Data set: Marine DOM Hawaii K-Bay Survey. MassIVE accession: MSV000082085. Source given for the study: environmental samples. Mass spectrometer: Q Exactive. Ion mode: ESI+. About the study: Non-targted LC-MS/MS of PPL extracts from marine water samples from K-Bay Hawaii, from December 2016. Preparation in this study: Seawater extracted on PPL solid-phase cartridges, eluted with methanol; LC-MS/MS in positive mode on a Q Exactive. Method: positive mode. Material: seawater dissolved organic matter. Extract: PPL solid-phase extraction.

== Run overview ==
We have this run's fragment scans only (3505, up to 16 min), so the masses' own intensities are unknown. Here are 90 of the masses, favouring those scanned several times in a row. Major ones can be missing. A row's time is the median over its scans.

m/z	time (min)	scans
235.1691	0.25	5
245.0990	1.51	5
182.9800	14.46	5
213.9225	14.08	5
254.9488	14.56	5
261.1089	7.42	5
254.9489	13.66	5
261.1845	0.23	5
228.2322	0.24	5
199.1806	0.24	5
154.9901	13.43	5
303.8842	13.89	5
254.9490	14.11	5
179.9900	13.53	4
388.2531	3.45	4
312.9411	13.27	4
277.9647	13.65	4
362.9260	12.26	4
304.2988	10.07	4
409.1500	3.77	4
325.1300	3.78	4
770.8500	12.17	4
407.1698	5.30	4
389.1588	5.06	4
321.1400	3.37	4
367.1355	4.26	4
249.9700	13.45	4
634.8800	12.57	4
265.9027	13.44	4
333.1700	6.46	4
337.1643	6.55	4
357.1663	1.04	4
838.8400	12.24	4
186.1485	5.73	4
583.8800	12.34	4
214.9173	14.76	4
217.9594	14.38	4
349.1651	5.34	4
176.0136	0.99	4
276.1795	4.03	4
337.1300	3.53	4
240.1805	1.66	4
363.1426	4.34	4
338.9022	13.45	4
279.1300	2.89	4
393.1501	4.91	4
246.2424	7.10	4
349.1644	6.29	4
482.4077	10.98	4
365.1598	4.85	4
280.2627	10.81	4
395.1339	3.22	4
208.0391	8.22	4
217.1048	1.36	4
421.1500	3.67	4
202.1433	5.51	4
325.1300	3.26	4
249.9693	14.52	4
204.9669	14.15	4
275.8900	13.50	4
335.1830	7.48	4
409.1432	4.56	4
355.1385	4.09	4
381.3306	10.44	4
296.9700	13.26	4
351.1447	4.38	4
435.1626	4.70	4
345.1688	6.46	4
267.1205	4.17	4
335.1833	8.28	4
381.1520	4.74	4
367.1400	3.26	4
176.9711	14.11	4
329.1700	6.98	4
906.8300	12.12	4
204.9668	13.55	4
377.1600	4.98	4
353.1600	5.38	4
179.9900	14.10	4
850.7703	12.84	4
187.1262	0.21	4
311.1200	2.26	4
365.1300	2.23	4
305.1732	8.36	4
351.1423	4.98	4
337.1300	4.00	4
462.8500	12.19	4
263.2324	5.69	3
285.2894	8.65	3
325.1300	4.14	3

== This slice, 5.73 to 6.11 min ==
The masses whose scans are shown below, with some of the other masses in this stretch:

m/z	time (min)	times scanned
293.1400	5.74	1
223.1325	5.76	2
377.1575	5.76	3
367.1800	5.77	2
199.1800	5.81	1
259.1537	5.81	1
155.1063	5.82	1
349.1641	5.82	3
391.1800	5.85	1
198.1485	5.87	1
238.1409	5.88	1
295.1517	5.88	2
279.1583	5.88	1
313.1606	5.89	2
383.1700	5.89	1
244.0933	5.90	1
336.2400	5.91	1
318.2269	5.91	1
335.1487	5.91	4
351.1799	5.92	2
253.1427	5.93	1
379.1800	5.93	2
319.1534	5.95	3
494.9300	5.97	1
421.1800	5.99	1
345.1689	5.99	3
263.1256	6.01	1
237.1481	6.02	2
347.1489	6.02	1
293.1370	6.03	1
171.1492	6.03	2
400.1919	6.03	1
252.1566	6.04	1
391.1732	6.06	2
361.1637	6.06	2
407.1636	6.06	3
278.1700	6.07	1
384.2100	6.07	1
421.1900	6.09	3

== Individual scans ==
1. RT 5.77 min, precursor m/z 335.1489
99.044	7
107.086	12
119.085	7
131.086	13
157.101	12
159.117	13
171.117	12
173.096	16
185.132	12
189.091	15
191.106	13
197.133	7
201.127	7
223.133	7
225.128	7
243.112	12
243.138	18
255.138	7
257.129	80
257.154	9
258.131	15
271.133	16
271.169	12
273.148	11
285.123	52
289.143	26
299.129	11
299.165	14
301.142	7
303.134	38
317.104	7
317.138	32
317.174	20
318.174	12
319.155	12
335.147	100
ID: Ion C18H23O6+, likely [M+H]+ of C18H22O6; structure open.

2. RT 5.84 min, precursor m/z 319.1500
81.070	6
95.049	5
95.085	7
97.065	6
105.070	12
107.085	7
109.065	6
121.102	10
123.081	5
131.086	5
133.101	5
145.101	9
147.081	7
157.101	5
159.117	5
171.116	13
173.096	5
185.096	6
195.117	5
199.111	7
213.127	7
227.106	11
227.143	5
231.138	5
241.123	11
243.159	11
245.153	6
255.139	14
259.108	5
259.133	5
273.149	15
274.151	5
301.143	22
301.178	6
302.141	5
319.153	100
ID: Fragments with one fitting formula: 159.117 C12H15+, 157.101 C12H13+, 145.101 C11H13+, 133.101 C10H13+, 131.086 C10H11+, 121.102 C9H13+, 107.085 C8H11+, 105.070 C8H9+, 95.085 C7H11+, 81.070 C6H9+. No formula scored well. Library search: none.

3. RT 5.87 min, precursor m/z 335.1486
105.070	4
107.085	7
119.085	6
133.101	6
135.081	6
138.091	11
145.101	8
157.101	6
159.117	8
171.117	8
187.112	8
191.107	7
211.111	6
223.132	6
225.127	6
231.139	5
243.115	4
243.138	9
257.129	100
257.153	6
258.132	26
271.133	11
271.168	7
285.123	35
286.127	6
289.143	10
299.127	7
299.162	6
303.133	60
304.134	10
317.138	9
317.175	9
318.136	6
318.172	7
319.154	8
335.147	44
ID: Ion formula C18H23O6+; adduct and structure open. Some main peaks are unassigned, so the spectrum may be mixed.

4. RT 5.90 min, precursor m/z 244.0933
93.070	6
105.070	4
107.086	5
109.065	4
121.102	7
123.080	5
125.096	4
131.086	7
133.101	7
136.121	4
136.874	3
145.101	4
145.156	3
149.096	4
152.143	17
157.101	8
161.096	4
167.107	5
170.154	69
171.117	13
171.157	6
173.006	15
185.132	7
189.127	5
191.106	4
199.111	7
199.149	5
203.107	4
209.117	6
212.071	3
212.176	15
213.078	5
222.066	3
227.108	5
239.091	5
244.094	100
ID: Best ion formula, uncertain: C12H15NNaO3+. This scan alone may not settle the call. Some main peaks are unassigned, so the spectrum may be mixed.

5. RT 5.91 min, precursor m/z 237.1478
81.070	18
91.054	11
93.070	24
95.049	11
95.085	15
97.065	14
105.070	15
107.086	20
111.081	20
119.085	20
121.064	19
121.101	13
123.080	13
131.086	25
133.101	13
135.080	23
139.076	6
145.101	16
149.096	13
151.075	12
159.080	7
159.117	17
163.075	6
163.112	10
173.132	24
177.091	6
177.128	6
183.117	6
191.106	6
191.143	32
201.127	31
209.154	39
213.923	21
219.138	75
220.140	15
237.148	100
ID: Ion formula C14H21O3+; adduct and structure open. Estimated probability 1.00.
Assigned peaks: 237.148 precursor | 219.138 C14H19O2+ (loss of H2O) | 209.154 C13H21O2+ (loss of CO) | 201.127 C14H17O+ (loss of 2 H2O) | 191.143 C13H19O+ (loss of CH2O2) | 191.106 C12H15O2+ (loss of C2H6O) | 183.117 C14H15+ (loss of 3 H2O) | 177.128 C12H17O+ (loss of C2H4O2) | 177.091 C11H13O2+ (loss of C3H8O) | 173.132 C13H17+ (loss of CH2O2 + H2O) | 163.112 C11H15O+ (loss of C3H6O2) | 163.075 C10H11O2+ (loss of C4H10O) | 159.117 C12H15+ (loss of C2H6O3) | 159.080 C11H11O+ | 151.075 C9H11O2+ (loss of C5H10O) | 149.096 C10H13O+ (loss of C4H8O2) | 145.101 C11H13+ (loss of C3H8O3) | 139.076 C8H11O2+ (loss of C6H10O) | 135.080 C9H11O+ | 133.101 C10H13+ | 131.086 C10H11+ | 123.080 C8H11O+ | 121.101 C9H13+ | 121.064 C8H9O+ | 119.085 C9H11+ | 111.081 C7H11O+ | 107.086 C8H11+ | 105.070 C8H9+ | 97.065 C6H9O+ | 95.085 C7H11+ | 95.049 C6H7O+ | 93.070 C7H9+ | 91.054 C7H7+ | 81.070 C6H9+

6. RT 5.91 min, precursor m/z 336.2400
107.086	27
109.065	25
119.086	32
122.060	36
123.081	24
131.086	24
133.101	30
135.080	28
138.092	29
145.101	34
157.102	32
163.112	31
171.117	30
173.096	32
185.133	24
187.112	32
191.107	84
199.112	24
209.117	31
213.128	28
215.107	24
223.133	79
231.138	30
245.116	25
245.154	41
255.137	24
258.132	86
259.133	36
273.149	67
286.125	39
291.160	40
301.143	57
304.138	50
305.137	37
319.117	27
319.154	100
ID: Fragments with one fitting formula: 171.117 C13H15+, 157.102 C12H13+, 145.101 C11H13+, 133.101 C10H13+, 131.086 C10H11+, 119.086 C9H11+, 107.086 C8H11+. No formula scored well. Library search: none.

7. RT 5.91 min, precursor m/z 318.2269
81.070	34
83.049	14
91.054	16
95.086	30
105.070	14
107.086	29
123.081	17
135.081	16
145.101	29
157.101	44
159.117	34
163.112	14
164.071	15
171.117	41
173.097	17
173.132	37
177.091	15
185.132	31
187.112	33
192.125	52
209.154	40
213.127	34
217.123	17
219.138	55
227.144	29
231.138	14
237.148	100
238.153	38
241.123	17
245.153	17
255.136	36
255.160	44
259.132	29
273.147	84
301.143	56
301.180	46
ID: Fragments with one fitting formula: 173.132 C13H17+, 171.117 C13H15+, 159.117 C12H15+, 157.101 C12H13+, 107.086 C8H11+, 105.070 C8H9+, 95.086 C7H11+, 91.054 C7H7+, 81.070 C6H9+. Possible markers: 91.054 (benzyl or tropylium). No formula scored well. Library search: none.

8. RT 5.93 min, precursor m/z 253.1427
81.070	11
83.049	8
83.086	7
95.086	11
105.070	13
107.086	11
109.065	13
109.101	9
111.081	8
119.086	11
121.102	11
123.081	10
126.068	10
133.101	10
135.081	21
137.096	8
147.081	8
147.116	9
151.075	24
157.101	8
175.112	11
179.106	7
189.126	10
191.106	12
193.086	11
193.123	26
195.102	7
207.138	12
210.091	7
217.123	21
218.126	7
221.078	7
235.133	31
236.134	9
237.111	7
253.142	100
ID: Ion formula C14H21O4+; adduct and structure open. Estimated probability 0.99.
Assigned peaks: 253.142 precursor | 237.111 C13H17O4+ (loss of CH4) | 235.133 C14H19O3+ (loss of H2O) | 217.123 C14H17O2+ (loss of 2 H2O) | 207.138 C13H19O2+ (loss of CH2O2) | 195.102 C11H15O3+ (loss of C3H6O) | 193.123 C12H17O2+ (loss of C2H4O2) | 193.086 C11H13O3+ (loss of C3H8O) | 191.106 C12H15O2+ (loss of C2H6O2) | 189.126 C13H17O+ (loss of CH2O2 + H2O) | 179.106 C11H15O2+ (loss of C3H6O2) | 175.112 C12H15O+ (loss of C2H6O3) | 157.101 C12H13+ | 151.075 C9H11O2+ | 147.116 C11H15+ | 147.081 C10H11O+ | 137.096 C9H13O+ | 135.081 C9H11O+ | 133.101 C10H13+ | 123.081 C8H11O+ | 121.102 C9H13+ | 119.086 C9H11+ | 111.081 C7H11O+ | 109.101 C8H13+ | 109.065 C7H9O+ | 107.086 C8H11+ | 105.070 C8H9+ | 95.086 C7H11+ | 83.086 C6H11+ | 83.049 C5H7O+ | 81.070 C6H9+

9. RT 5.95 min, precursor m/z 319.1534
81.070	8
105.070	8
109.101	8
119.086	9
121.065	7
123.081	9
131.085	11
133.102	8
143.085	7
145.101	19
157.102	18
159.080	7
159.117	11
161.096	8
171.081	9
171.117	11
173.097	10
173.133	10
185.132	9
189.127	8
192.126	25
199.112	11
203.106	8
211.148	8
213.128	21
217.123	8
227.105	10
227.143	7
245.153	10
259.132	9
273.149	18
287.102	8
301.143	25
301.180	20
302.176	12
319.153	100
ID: Ion C18H23O5+, likely [M+H]+ of C18H22O5; structure open. Estimated probability 0.72.
Structure candidates for C18H22O5 [M+H]+, most likely first: Laurycolactone A, CC1=CC(=O)C2(C)C1CC(=O)C1(C)C3C(=O)OC(C3C)C(O)C21, p=0.26 | CC1CC(=O)C2CC(=O)C3CC4OC(=O)C(C)C4C3C2(C)C1=O, p=0.04 | other, p=0.70
Assigned peaks: 319.153 precursor | 301.143 C18H21O4+ (loss of H2O) | 273.149 C17H21O3+ (loss of CH2O2) | 259.132 C16H19O3+ (loss of C2H4O2) | 245.153 C16H21O2+ (loss of C2H2O3) | 227.143 C16H19O+ (loss of C2H4O4) | 227.105 C15H15O2+ (loss of C3H8O3) | 217.123 C14H17O2+ | 213.128 C15H17O+ | 211.148 C16H19+ | 203.106 C13H15O2+ | 199.112 C14H15O+ | 189.127 C13H17O+ | 185.132 C14H17+ | 173.133 C13H17+ | 173.097 C12H13O+ | 171.117 C13H15+ | 171.081 C12H11O+ | 161.096 C11H13O+ | 159.117 C12H15+ | 159.080 C11H11O+ | 157.102 C12H13+ | 145.101 C11H13+ | 143.085 C11H11+ | 133.102 C10H13+ | 131.085 C10H11+ | 123.081 C8H11O+ | 121.065 C8H9O+ | 119.086 C9H11+ | 109.101 C8H13+ | 105.070 C8H9+ | 81.070 C6H9+

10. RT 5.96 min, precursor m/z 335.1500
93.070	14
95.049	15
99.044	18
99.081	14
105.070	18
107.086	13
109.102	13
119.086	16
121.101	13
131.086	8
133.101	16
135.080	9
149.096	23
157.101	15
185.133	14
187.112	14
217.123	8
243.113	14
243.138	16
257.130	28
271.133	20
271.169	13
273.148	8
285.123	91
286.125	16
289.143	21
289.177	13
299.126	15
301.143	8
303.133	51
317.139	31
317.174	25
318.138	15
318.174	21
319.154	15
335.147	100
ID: Ion formula C18H23O6+; adduct and structure open. Estimated probability 0.91.
Assigned peaks: 335.147 precursor | 317.139 C18H21O5+ (loss of H2O) | 299.126 C18H19O4+ (loss of 2 H2O) | 289.143 C17H21O4+ (loss of CH2O2) | 273.148 C17H21O3+ (loss of CH2O3) | 271.133 C17H19O3+ (loss of CH2O2 + H2O) | 243.138 C16H19O2+ (loss of C2H4O4) | 217.123 C14H17O2+ | 187.112 C13H15O+ | 185.133 C14H17+ | 157.101 C12H13+ | 149.096 C10H13O+ | 135.080 C9H11O+ | 133.101 C10H13+ | 131.086 C10H11+ | 121.101 C9H13+ | 119.086 C9H11+ | 109.102 C8H13+ | 107.086 C8H11+ | 105.070 C8H9+ | 99.081 C6H11O+ | 99.044 C5H7O2+ | 95.049 C6H7O+ | 93.070 C7H9+

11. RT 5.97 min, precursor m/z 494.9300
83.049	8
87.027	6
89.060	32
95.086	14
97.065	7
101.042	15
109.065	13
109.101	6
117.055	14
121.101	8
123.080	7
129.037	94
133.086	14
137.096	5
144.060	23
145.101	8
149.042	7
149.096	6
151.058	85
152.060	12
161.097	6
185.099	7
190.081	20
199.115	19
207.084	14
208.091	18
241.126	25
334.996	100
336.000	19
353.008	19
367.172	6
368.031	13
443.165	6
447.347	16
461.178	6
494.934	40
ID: Fragments with one fitting formula: 145.101 C11H13+, 121.101 C9H13+, 117.055 C5H9O3+, 109.101 C8H13+, 95.086 C7H11+, 89.060 C4H9O2+. Possible markers: 89.060 (polyethylene glycol unit). No formula scored well. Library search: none.

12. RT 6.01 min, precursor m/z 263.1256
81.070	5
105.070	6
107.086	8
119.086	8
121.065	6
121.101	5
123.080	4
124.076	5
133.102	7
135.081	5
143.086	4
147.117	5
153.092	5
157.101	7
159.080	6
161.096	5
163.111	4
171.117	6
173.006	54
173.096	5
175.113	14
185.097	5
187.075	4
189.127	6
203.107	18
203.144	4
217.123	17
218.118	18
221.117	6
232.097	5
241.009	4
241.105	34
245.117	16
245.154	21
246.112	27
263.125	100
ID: Fragments with one fitting formula: 147.117 C11H15+, 133.102 C10H13+, 121.101 C9H13+, 121.065 C8H9O+, 119.086 C9H11+, 107.086 C8H11+, 105.070 C8H9+, 81.070 C6H9+. No formula scored well. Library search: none.

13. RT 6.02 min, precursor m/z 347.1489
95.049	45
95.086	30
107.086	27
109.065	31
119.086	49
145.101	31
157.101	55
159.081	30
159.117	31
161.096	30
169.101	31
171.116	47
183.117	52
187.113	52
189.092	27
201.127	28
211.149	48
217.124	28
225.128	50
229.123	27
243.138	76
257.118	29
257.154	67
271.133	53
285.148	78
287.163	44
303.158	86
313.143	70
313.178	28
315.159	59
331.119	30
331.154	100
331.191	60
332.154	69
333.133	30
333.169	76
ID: Best ion formula, uncertain: C19H23O6+. Estimated probability 0.72.
Assigned peaks: 333.133 C18H21O6+ (loss of CH2) | 331.119 C18H19O6+ (loss of CH4) | 303.158 C18H23O4+ (loss of CO2) | 285.148 C18H21O3+ (loss of CH2O3) | 271.133 C17H19O3+ (loss of C2H4O3) | 257.154 C17H21O2+ (loss of C2H2O4) | 257.118 C16H17O3+ (loss of C3H6O3) | 243.138 C16H19O2+ | 229.123 C15H17O2+ | 225.128 C16H17O+ | 217.124 C14H17O2+ | 211.149 C16H19+ | 201.127 C14H17O+ | 189.092 C12H13O2+ | 187.113 C13H15O+ | 183.117 C14H15+ | 171.116 C13H15+ | 169.101 C13H13+ | 161.096 C11H13O+ | 159.117 C12H15+ | 159.081 C11H11O+ | 157.101 C12H13+ | 145.101 C11H13+ | 119.086 C9H11+ | 109.065 C7H9O+ | 107.086 C8H11+ | 95.086 C7H11+ | 95.049 C6H7O+

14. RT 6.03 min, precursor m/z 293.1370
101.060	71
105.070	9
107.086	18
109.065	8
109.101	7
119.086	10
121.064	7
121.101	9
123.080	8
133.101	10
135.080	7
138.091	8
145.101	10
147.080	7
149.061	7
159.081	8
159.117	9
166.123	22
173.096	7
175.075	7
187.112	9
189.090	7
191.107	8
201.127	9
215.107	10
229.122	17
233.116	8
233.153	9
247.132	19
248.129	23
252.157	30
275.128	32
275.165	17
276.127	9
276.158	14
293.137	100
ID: Ion formula C16H21O5+; adduct and structure open. This scan alone may not settle the call. Estimated probability 0.96.
Assigned peaks: 293.137 precursor | 275.128 C16H19O4+ (loss of H2O) | 247.132 C15H19O3+ (loss of CH2O2) | 233.116 C14H17O3+ (loss of C2H4O2) | 229.122 C15H17O2+ (loss of CH2O2 + H2O) | 215.107 C14H15O2+ (loss of C2H6O3) | 201.127 C14H17O+ (loss of C2H4O4) | 191.107 C12H15O2+ | 189.090 C12H13O2+ | 187.112 C13H15O+ | 175.075 C11H11O2+ | 173.096 C12H13O+ | 159.117 C12H15+ | 159.081 C11H11O+ | 149.061 C9H9O2+ | 147.080 C10H11O+ | 145.101 C11H13+ | 135.080 C9H11O+ | 133.101 C10H13+ | 123.080 C8H11O+ | 121.101 C9H13+ | 121.064 C8H9O+ | 119.086 C9H11+ | 109.101 C8H13+ | 109.065 C7H9O+ | 107.086 C8H11+ | 105.070 C8H9+ | 101.060 C5H9O2+

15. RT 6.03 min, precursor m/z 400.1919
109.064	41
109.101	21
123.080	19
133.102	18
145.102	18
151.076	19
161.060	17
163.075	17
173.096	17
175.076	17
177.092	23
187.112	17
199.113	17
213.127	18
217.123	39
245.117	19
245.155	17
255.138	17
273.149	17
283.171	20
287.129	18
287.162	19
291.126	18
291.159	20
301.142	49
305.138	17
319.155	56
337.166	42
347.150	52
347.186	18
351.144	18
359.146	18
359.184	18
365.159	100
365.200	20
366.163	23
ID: Fragments with one fitting formula: 145.102 C11H13+, 133.102 C10H13+, 109.101 C8H13+. No formula scored well. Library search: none.

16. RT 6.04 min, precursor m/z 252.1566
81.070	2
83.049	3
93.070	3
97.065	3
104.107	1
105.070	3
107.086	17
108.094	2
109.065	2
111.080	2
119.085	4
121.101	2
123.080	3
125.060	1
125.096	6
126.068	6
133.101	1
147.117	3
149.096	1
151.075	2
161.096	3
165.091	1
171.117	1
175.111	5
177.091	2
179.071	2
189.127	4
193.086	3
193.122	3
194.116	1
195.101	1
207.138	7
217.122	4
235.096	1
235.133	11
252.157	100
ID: Ion formula C12H23NNaO3+; adduct and structure open. Another ion of the same compound would help confirm this. Estimated probability 0.93.
Assigned peaks: 252.157 precursor | 194.116 C9H17NNaO2+ (loss of C3H6O) | 193.122 C12H17O2+ | 175.111 C12H15O+ | 165.091 C10H13O2+ | 161.096 C11H13O+ | 151.075 C9H11O2+ | 149.096 C10H13O+ | 147.117 C11H15+ | 133.101 C10H13+ | 125.096 C8H13O+ | 125.060 C7H9O2+ | 123.080 C8H11O+ | 121.101 C9H13+ | 119.085 C9H11+ | 111.080 C7H11O+ | 109.065 C7H9O+ | 107.086 C8H11+ | 105.070 C8H9+ | 104.107 C5H14NO+ | 97.065 C6H9O+ | 93.070 C7H9+ | 83.049 C5H7O+ | 81.070 C6H9+

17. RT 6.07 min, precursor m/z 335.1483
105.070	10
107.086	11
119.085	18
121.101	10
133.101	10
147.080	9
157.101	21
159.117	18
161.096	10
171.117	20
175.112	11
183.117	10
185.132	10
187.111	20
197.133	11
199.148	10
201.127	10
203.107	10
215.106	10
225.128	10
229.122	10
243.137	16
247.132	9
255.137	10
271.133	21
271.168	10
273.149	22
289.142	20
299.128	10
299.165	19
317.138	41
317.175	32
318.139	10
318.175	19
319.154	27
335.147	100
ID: Ion C18H23O6+, likely [M+H]+ of C18H22O6; structure open. Estimated probability 0.72.
Assigned peaks: 335.147 precursor | 317.138 C18H21O5+ (loss of H2O) | 299.128 C18H19O4+ (loss of 2 H2O) | 289.142 C17H21O4+ (loss of CH2O2) | 273.149 C17H21O3+ (loss of CH2O3) | 271.133 C17H19O3+ (loss of CH2O2 + H2O) | 255.137 C17H19O2+ (loss of CH4O4) | 247.132 C15H19O3+ (loss of C3H4O3) | 243.137 C16H19O2+ (loss of C2H4O4) | 229.122 C15H17O2+ | 225.128 C16H17O+ | 215.106 C14H15O2+ | 203.107 C13H15O2+ | 201.127 C14H17O+ | 199.148 C15H19+ | 197.133 C15H17+ | 187.111 C13H15O+ | 185.132 C14H17+ | 183.117 C14H15+ | 175.112 C12H15O+ | 171.117 C13H15+ | 161.096 C11H13O+ | 159.117 C12H15+ | 157.101 C12H13+ | 147.080 C10H11O+ | 133.101 C10H13+ | 121.101 C9H13+ | 119.085 C9H11+ | 107.086 C8H11+ | 105.070 C8H9+

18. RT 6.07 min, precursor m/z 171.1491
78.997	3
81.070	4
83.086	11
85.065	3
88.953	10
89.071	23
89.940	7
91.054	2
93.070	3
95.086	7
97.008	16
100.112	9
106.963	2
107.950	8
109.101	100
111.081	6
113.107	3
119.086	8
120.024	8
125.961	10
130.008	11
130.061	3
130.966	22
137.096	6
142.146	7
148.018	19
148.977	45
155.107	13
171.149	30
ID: Ion C9H19N2O+, likely [M+H]+ of C9H18N2O; structure open. This scan alone may not settle the call. Estimated probability 0.78.
Assigned peaks: 171.149 precursor | 111.081 C7H11O+ (loss of C2H8N2) | 109.101 C8H13+ (loss of CH6N2O) | 100.112 C6H14N+ (loss of C3H5NO) | 95.086 C7H11+ (loss of C2H8N2O) | 89.071 C3H9N2O+ (loss of C6H10) | 83.086 C6H11+ (loss of C3H8N2O) | 81.070 C6H9+ (loss of C3H10N2O)

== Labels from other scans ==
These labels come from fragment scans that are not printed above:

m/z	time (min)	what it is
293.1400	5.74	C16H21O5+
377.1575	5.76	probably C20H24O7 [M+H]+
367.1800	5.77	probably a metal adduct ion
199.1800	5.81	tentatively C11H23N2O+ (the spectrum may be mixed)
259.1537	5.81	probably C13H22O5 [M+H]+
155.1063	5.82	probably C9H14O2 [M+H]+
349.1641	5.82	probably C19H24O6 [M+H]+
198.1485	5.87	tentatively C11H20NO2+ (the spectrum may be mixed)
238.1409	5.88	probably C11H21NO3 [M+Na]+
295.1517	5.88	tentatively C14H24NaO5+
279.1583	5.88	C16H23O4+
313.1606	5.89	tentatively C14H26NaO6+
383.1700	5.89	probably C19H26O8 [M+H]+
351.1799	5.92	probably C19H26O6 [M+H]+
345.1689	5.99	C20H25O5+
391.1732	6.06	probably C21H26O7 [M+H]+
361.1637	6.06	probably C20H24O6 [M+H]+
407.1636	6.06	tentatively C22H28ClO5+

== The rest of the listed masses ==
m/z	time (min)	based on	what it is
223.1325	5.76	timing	probably [M+H-2H2O]+ of the molecule that gives 259.1537 (C13H22O5)
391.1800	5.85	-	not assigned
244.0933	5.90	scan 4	tentatively C12H15NNaO3+ (the spectrum may be mixed)
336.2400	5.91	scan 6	not assigned
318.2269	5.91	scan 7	not assigned
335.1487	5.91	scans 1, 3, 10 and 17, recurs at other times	probably C18H22O6 [M+H]+ (perhaps background, or a peak's tail)
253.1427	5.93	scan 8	C14H21O4+
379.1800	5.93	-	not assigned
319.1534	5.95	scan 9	probably C18H22O5 [M+H]+
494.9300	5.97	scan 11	not assigned
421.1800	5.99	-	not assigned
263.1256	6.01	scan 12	not assigned
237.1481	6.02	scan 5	C14H21O3+
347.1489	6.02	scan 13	tentatively C19H23O6+
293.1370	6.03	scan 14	probably C16H21O5+
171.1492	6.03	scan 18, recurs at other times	probably C9H18N2O [M+H]+ (perhaps background, or a peak's tail)
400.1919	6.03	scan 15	not assigned
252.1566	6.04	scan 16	probably C12H23NNaO3+
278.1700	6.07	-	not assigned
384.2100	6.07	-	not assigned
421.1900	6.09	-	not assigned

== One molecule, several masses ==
- At 5.81 min, 2 masses probably come from one molecule, C13H22O5: 259.1537 [M+H]+ and 223.1325 [M+H-2H2O]+.